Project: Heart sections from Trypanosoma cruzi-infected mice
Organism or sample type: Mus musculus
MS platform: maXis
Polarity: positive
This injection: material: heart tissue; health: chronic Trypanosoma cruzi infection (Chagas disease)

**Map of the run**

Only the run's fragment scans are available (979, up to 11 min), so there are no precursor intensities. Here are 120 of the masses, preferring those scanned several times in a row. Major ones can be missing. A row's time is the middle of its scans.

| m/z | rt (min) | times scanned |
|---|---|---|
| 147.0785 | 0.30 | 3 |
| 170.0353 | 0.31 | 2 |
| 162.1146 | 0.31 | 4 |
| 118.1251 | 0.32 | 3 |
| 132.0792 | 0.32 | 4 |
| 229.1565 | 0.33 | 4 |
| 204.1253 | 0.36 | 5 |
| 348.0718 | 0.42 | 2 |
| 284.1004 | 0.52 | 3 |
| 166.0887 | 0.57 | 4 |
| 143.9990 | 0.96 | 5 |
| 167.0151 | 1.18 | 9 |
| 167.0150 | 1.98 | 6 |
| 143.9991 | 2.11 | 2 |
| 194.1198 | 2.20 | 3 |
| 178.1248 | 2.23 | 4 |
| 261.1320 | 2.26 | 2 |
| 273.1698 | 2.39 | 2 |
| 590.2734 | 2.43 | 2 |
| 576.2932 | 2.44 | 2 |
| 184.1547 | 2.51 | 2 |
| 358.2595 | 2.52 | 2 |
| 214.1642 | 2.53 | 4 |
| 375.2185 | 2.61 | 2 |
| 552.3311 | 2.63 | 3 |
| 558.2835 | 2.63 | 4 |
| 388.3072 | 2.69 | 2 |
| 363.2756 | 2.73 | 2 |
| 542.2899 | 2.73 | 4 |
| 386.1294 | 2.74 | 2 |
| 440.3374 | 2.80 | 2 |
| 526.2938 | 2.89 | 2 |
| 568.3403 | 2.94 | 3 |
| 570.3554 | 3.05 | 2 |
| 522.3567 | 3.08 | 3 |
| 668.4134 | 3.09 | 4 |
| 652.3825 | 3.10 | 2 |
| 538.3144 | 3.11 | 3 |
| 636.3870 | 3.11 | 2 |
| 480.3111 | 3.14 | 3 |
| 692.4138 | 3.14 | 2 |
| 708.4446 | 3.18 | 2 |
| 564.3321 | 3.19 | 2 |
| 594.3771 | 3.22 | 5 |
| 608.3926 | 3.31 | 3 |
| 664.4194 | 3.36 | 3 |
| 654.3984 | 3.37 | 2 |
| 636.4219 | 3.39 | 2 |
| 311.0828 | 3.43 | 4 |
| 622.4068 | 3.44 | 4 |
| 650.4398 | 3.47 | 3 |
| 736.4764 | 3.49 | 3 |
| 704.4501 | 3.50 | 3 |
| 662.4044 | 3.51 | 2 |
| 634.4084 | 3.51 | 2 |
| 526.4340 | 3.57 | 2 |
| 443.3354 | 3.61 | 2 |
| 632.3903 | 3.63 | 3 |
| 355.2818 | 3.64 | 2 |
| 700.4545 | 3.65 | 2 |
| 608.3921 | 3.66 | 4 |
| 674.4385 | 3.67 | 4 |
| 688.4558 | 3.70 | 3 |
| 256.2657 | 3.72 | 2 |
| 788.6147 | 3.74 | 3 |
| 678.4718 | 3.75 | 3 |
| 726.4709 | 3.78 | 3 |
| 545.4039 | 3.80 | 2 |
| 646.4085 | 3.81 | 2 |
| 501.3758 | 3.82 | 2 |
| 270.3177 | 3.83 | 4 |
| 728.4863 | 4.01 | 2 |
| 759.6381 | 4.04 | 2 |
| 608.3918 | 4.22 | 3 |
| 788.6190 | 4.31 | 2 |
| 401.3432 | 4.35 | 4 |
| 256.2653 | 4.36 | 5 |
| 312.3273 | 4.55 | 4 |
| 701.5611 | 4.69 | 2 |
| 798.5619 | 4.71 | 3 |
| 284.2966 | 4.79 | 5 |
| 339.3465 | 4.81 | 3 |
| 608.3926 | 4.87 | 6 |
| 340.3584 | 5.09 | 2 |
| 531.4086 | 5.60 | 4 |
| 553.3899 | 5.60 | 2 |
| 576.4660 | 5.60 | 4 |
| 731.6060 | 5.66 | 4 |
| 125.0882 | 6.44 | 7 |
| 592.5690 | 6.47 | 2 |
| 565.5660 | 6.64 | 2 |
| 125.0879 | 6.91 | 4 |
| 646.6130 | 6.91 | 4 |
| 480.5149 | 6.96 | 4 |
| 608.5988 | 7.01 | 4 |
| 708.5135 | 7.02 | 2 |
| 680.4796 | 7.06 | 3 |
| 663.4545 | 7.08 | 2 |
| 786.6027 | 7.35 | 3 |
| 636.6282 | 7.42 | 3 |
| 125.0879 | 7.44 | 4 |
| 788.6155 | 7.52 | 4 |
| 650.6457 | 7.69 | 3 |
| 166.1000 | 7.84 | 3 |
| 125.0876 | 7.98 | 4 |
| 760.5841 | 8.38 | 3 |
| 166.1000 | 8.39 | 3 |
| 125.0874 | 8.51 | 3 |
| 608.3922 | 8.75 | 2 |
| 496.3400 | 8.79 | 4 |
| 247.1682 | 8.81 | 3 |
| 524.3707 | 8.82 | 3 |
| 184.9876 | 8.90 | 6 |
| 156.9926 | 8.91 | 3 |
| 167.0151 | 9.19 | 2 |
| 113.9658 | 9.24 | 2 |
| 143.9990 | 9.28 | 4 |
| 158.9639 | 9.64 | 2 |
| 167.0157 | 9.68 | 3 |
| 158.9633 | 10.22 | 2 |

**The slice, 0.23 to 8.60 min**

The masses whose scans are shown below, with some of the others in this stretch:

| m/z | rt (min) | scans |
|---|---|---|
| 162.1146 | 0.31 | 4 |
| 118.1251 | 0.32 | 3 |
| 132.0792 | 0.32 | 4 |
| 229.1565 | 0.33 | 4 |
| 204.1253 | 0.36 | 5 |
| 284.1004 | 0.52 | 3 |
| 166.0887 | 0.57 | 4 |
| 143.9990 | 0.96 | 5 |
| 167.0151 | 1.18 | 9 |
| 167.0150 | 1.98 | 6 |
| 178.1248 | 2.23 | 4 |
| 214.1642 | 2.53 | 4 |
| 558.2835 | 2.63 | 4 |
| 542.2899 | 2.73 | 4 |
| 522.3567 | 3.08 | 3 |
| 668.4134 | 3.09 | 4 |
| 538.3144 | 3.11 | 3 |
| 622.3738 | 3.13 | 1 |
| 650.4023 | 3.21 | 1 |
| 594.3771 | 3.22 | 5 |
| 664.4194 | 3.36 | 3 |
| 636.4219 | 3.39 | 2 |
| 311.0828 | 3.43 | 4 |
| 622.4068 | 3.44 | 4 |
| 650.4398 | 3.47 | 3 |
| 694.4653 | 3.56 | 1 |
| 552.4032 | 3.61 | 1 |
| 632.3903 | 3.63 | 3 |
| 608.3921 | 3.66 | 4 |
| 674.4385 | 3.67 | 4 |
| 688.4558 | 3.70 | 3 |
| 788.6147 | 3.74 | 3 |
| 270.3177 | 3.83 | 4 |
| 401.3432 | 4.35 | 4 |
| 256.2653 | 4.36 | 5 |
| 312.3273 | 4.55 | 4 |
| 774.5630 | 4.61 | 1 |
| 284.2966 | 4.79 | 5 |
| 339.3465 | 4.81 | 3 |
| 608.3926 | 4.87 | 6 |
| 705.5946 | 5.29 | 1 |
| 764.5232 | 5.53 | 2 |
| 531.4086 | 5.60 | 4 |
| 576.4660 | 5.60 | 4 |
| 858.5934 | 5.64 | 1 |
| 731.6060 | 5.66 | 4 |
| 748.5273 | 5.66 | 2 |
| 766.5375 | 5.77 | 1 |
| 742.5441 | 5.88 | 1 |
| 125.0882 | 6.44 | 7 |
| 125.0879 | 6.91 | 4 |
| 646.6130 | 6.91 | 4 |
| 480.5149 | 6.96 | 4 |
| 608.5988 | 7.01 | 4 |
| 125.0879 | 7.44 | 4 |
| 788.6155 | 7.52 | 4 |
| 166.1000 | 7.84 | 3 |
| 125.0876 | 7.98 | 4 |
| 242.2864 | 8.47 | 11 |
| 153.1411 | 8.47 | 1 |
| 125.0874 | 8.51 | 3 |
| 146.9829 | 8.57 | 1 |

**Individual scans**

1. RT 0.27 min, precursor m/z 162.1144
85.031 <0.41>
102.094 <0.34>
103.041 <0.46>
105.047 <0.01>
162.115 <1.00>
Losses from the precursor: C3H9N to 103.041, C2H4O2 to 102.094.

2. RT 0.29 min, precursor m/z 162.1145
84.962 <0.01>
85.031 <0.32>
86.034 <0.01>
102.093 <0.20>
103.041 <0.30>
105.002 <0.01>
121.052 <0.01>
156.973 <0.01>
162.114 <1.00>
Losses from the precursor: C3H9N to 103.041, C2H4O2 to 102.093. Fragments with one fitting formula: 102.093 C5H12NO+.

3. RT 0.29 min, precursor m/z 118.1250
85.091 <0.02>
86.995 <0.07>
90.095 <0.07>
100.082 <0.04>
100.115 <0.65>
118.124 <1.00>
Losses from the precursor: H2O to 100.115, C2H4 to 90.095.

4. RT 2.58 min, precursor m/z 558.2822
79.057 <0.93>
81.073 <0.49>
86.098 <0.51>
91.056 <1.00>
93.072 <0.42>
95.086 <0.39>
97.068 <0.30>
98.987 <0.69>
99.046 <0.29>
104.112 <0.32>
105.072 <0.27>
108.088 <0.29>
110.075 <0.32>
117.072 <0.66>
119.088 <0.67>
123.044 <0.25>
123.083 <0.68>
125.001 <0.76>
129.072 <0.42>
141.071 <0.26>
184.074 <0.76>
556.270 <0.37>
Ion C28H35F3N7O2+; neutral C28H34F3N7O2, RDBE 14; structure open.
Peak formulas, by exact mass:
- 129.072 C7H10FO+
- 123.083 C5H12FO2+
- 123.044 C7H7O2+
- 119.088 C6H12FO+
- 117.072 C6H10FO+
- 105.072 C5H10FO+
- 98.987 C4FO2+
- 95.086 C7H11+
- 93.072 C4H10FO+
- 91.056 C4H8FO+
- 86.098 C5H12N+
- 79.057 C3H8FO+

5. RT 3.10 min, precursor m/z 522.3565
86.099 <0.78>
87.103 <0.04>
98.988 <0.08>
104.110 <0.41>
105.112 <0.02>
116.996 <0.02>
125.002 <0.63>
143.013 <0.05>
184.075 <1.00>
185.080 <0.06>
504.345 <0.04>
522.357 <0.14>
Ion formula C26H53NO7P+; adduct and structure open. Estimated probability 1.00. Class: Glycerophospholipids.

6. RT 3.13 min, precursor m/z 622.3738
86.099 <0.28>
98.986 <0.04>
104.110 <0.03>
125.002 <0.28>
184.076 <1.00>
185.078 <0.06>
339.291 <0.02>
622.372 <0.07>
Ion formula C30H57NO10P+; adduct and structure open. Estimated probability 0.97.

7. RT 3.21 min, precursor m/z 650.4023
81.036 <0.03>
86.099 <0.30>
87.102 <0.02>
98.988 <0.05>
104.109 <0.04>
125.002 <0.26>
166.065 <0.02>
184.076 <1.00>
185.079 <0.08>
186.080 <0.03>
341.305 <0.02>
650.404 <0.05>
Lipid PC 24:2;O2 (C32H61NO10P, [M]+); chains and positions are not fixed. Estimated probability 0.94.
Peak formulas, by exact mass:
- 650.404 precursor
- 104.109 C5H14NO+

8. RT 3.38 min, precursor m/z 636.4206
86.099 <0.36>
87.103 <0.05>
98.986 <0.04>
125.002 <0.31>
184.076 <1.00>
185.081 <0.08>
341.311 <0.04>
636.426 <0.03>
Ion formula C32H63NO9P+; adduct and structure open. Estimated probability 0.99. Class: Glycerophospholipids.

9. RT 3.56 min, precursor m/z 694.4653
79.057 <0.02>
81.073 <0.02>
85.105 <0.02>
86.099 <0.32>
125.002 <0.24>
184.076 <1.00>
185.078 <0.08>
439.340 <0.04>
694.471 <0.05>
Lipid PC 27:1;O2 (C35H69NO10P, [M]+); chains and positions are not fixed. Estimated probability 0.91.

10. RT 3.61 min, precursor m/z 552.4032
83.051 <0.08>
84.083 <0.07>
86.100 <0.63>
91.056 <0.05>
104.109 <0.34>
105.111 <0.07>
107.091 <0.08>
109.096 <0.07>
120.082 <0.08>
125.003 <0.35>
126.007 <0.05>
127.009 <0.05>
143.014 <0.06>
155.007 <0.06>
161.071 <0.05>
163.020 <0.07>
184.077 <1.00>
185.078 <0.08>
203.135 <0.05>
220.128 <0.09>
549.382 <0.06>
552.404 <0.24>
Likely formula C28H58NO7P ([M+H]+, ion C28H59NO7P+). Estimated probability 0.90. Class: Glycerophospholipids.
Peak formulas, by exact mass:
- 552.404 precursor
- 120.082 C8H10N+
- 91.056 C7H7+
- 83.051 C5H7O+

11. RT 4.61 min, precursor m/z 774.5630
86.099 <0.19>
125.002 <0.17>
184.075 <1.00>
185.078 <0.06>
Ion formula C42H81NO9P+; adduct and structure open. Estimated probability 0.95. Class: Glycerophospholipids.

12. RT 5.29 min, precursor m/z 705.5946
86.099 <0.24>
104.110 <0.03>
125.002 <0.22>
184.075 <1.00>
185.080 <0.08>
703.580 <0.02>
Level 3: SM 34:0;O2 | C39H81N2O6P | [M+H]+.

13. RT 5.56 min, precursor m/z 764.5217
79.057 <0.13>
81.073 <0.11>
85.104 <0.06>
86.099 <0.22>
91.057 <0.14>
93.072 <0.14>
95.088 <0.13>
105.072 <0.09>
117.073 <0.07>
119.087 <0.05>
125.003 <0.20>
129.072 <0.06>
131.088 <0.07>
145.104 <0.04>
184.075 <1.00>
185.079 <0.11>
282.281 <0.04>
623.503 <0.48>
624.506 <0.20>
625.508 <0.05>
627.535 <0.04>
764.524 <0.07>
Ion formula C43H75NO8P+; adduct and structure open. Estimated probability 0.99. Class: Glycerophospholipids.
Peak formulas, by exact mass:
- 764.524 precursor
- 627.535 C41H71O4+ (C2H4NO4P lost)
- 623.503 C41H67O4+ (C2H8NO4P lost)
- 282.281 C18H36NO+
- 119.087 C9H11+

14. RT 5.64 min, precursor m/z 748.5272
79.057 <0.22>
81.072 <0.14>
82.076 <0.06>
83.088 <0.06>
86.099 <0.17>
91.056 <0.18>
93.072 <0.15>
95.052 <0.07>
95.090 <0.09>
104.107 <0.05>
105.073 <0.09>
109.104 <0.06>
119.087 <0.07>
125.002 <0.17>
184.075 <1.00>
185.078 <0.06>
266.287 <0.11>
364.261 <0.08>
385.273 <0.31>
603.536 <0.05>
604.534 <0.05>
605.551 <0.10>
Best ion formula, uncertain: C43H75NO7P+. Estimated probability 0.89. Class: Glycerophospholipids.
Peak formulas, by exact mass:
- 605.551 C39H73O4+ (C4H2NO3P lost)
- 604.534 C38H70NO4+ (C5H5O3P lost)
- 603.536 C39H71O4+ (C4H4NO3P lost)
- 266.287 C18H36N+
- 104.107 C5H14NO+

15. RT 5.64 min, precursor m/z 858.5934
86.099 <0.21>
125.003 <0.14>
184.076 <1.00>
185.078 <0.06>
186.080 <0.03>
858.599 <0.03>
Likely formula C50H84NO8P ([M+H]+, ion C50H85NO8P+). Estimated probability 0.99. Class: Glycerophospholipids.

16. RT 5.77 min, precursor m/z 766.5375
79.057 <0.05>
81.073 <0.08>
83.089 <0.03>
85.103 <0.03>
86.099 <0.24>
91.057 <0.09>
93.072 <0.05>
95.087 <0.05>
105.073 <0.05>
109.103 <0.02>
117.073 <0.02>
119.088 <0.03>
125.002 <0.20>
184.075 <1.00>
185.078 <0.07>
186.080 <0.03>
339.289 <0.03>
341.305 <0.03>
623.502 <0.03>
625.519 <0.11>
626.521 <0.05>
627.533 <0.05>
Ion formula C43H77NO8P+; adduct and structure open. Estimated probability 0.98. Class: Glycerophospholipids.
Peak formulas, by exact mass:
- 625.519 C41H69O4+ (C2H8NO4P lost)
- 95.087 C7H11+

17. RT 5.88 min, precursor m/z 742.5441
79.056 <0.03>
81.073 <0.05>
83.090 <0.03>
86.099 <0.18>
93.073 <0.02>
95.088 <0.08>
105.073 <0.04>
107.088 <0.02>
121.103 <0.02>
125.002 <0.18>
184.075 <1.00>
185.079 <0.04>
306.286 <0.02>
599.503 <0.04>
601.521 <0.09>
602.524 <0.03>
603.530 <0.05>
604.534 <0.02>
Ion formula C41H77NO8P+; adduct and structure open. Estimated probability 1.00. Class: Glycerophospholipids.
Peak formulas, by exact mass:
- 601.521 C39H69O4+ (C2H8NO4P lost)

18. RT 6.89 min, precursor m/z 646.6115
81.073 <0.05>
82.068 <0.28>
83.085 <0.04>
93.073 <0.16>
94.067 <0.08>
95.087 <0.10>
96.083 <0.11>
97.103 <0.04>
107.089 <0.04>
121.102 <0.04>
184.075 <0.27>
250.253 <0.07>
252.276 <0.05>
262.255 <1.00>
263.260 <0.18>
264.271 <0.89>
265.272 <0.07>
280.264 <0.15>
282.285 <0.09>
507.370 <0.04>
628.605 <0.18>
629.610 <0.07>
Likely formula C42H79NO3 ([M+H]+, ion C42H80NO3+). Estimated probability 0.96.
Peak formulas, by exact mass:
- 628.605 C42H78NO2+ (H2O lost)
- 280.264 C18H34NO+
- 264.271 C18H34N+
- 262.255 C18H32N+
- 250.253 C17H32N+
- 121.102 C9H13+
- 94.067 C6H8N+

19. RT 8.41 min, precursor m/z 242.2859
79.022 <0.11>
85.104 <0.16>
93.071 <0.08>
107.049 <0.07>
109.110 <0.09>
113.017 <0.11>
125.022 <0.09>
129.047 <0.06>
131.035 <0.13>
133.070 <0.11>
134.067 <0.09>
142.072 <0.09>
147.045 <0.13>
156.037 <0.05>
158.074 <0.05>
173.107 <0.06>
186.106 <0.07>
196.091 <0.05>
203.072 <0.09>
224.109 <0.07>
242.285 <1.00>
Best ion formula, uncertain: C16H36N+. A better scan would help confirm this.

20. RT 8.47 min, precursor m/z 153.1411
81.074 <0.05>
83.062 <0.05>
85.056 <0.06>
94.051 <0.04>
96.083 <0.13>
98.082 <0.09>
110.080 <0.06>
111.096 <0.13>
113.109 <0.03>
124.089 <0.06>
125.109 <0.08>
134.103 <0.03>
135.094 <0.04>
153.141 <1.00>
Losses from the precursor: C2H4 to 125.109. Fragments with one fitting formula: 83.062 C4H7N2+.

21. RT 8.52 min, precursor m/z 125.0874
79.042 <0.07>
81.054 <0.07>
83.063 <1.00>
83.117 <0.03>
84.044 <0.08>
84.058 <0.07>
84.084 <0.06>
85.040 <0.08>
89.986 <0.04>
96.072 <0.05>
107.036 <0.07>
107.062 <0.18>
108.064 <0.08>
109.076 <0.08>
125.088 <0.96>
Unknown.

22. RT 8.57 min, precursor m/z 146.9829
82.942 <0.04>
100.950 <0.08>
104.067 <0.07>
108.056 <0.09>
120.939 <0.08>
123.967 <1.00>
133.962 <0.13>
Likely inorganic or metal-containing ion. A better scan would help confirm this. Estimated probability 0.59.

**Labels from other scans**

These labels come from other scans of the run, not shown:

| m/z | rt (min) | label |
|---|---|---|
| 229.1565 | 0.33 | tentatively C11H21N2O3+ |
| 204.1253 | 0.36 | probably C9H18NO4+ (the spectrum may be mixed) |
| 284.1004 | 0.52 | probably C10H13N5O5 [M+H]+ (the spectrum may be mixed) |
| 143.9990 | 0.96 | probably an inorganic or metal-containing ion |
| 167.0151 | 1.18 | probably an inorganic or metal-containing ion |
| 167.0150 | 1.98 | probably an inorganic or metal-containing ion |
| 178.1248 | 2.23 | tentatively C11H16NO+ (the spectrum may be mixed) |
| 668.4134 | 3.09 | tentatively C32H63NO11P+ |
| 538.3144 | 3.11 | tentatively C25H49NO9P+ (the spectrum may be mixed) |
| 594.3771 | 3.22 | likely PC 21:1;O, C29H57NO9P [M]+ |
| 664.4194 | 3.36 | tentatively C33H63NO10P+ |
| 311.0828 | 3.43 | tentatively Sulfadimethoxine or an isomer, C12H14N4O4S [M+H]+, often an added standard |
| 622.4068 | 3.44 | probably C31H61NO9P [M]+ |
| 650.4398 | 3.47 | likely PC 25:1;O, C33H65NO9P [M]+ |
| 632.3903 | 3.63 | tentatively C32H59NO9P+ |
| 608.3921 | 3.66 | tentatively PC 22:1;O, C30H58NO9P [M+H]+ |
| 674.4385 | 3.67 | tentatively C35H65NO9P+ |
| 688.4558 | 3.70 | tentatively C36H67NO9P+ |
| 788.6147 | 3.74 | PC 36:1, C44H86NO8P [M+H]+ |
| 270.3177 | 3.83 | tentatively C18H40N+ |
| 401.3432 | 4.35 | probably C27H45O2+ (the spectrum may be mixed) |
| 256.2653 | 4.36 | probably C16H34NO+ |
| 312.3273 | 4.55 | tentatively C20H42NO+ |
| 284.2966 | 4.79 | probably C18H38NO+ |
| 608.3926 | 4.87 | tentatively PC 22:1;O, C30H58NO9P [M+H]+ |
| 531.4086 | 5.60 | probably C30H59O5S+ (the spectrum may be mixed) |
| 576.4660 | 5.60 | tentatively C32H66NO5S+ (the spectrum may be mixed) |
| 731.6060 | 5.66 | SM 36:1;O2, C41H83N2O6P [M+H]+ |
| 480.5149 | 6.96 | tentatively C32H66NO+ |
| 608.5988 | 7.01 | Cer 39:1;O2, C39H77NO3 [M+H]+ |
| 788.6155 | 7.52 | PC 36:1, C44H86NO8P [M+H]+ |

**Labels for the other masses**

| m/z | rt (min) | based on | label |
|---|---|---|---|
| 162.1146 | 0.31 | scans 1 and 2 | no label |
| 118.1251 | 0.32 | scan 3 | no label |
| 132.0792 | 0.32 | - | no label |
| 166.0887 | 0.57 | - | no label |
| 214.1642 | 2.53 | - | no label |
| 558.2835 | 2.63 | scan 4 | C28H35F3N7O2+ |
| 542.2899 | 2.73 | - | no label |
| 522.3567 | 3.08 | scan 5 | C26H53NO7P+ |
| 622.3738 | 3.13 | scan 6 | C30H57NO10P+ |
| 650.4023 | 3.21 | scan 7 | PC 24:2;O2, C32H61NO10P [M]+ |
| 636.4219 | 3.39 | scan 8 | C32H63NO9P+ |
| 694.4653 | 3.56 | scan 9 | PC 27:1;O2, C35H69NO10P [M]+ |
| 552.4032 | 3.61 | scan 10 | probably C28H58NO7P [M+H]+ |
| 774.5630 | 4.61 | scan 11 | C42H81NO9P+ |
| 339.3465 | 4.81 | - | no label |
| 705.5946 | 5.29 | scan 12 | SM 34:0;O2, C39H81N2O6P [M+H]+ |
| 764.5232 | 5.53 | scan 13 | C43H75NO8P+ |
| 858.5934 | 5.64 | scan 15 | probably C50H84NO8P [M+H]+ |
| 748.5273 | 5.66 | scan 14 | tentatively C43H75NO7P+ |
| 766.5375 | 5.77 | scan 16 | C43H77NO8P+ |
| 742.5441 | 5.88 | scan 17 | C41H77NO8P+ |
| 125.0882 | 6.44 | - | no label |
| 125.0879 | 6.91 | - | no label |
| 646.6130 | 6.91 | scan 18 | probably C42H79NO3 [M+H]+ |
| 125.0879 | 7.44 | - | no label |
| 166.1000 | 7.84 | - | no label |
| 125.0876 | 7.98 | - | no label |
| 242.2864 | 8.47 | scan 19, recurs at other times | tentatively C16H36N+ (perhaps background, or a peak's tail) |
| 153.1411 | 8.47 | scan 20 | no label |
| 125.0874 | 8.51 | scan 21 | no label |
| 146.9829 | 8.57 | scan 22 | probably an inorganic or metal-containing ion |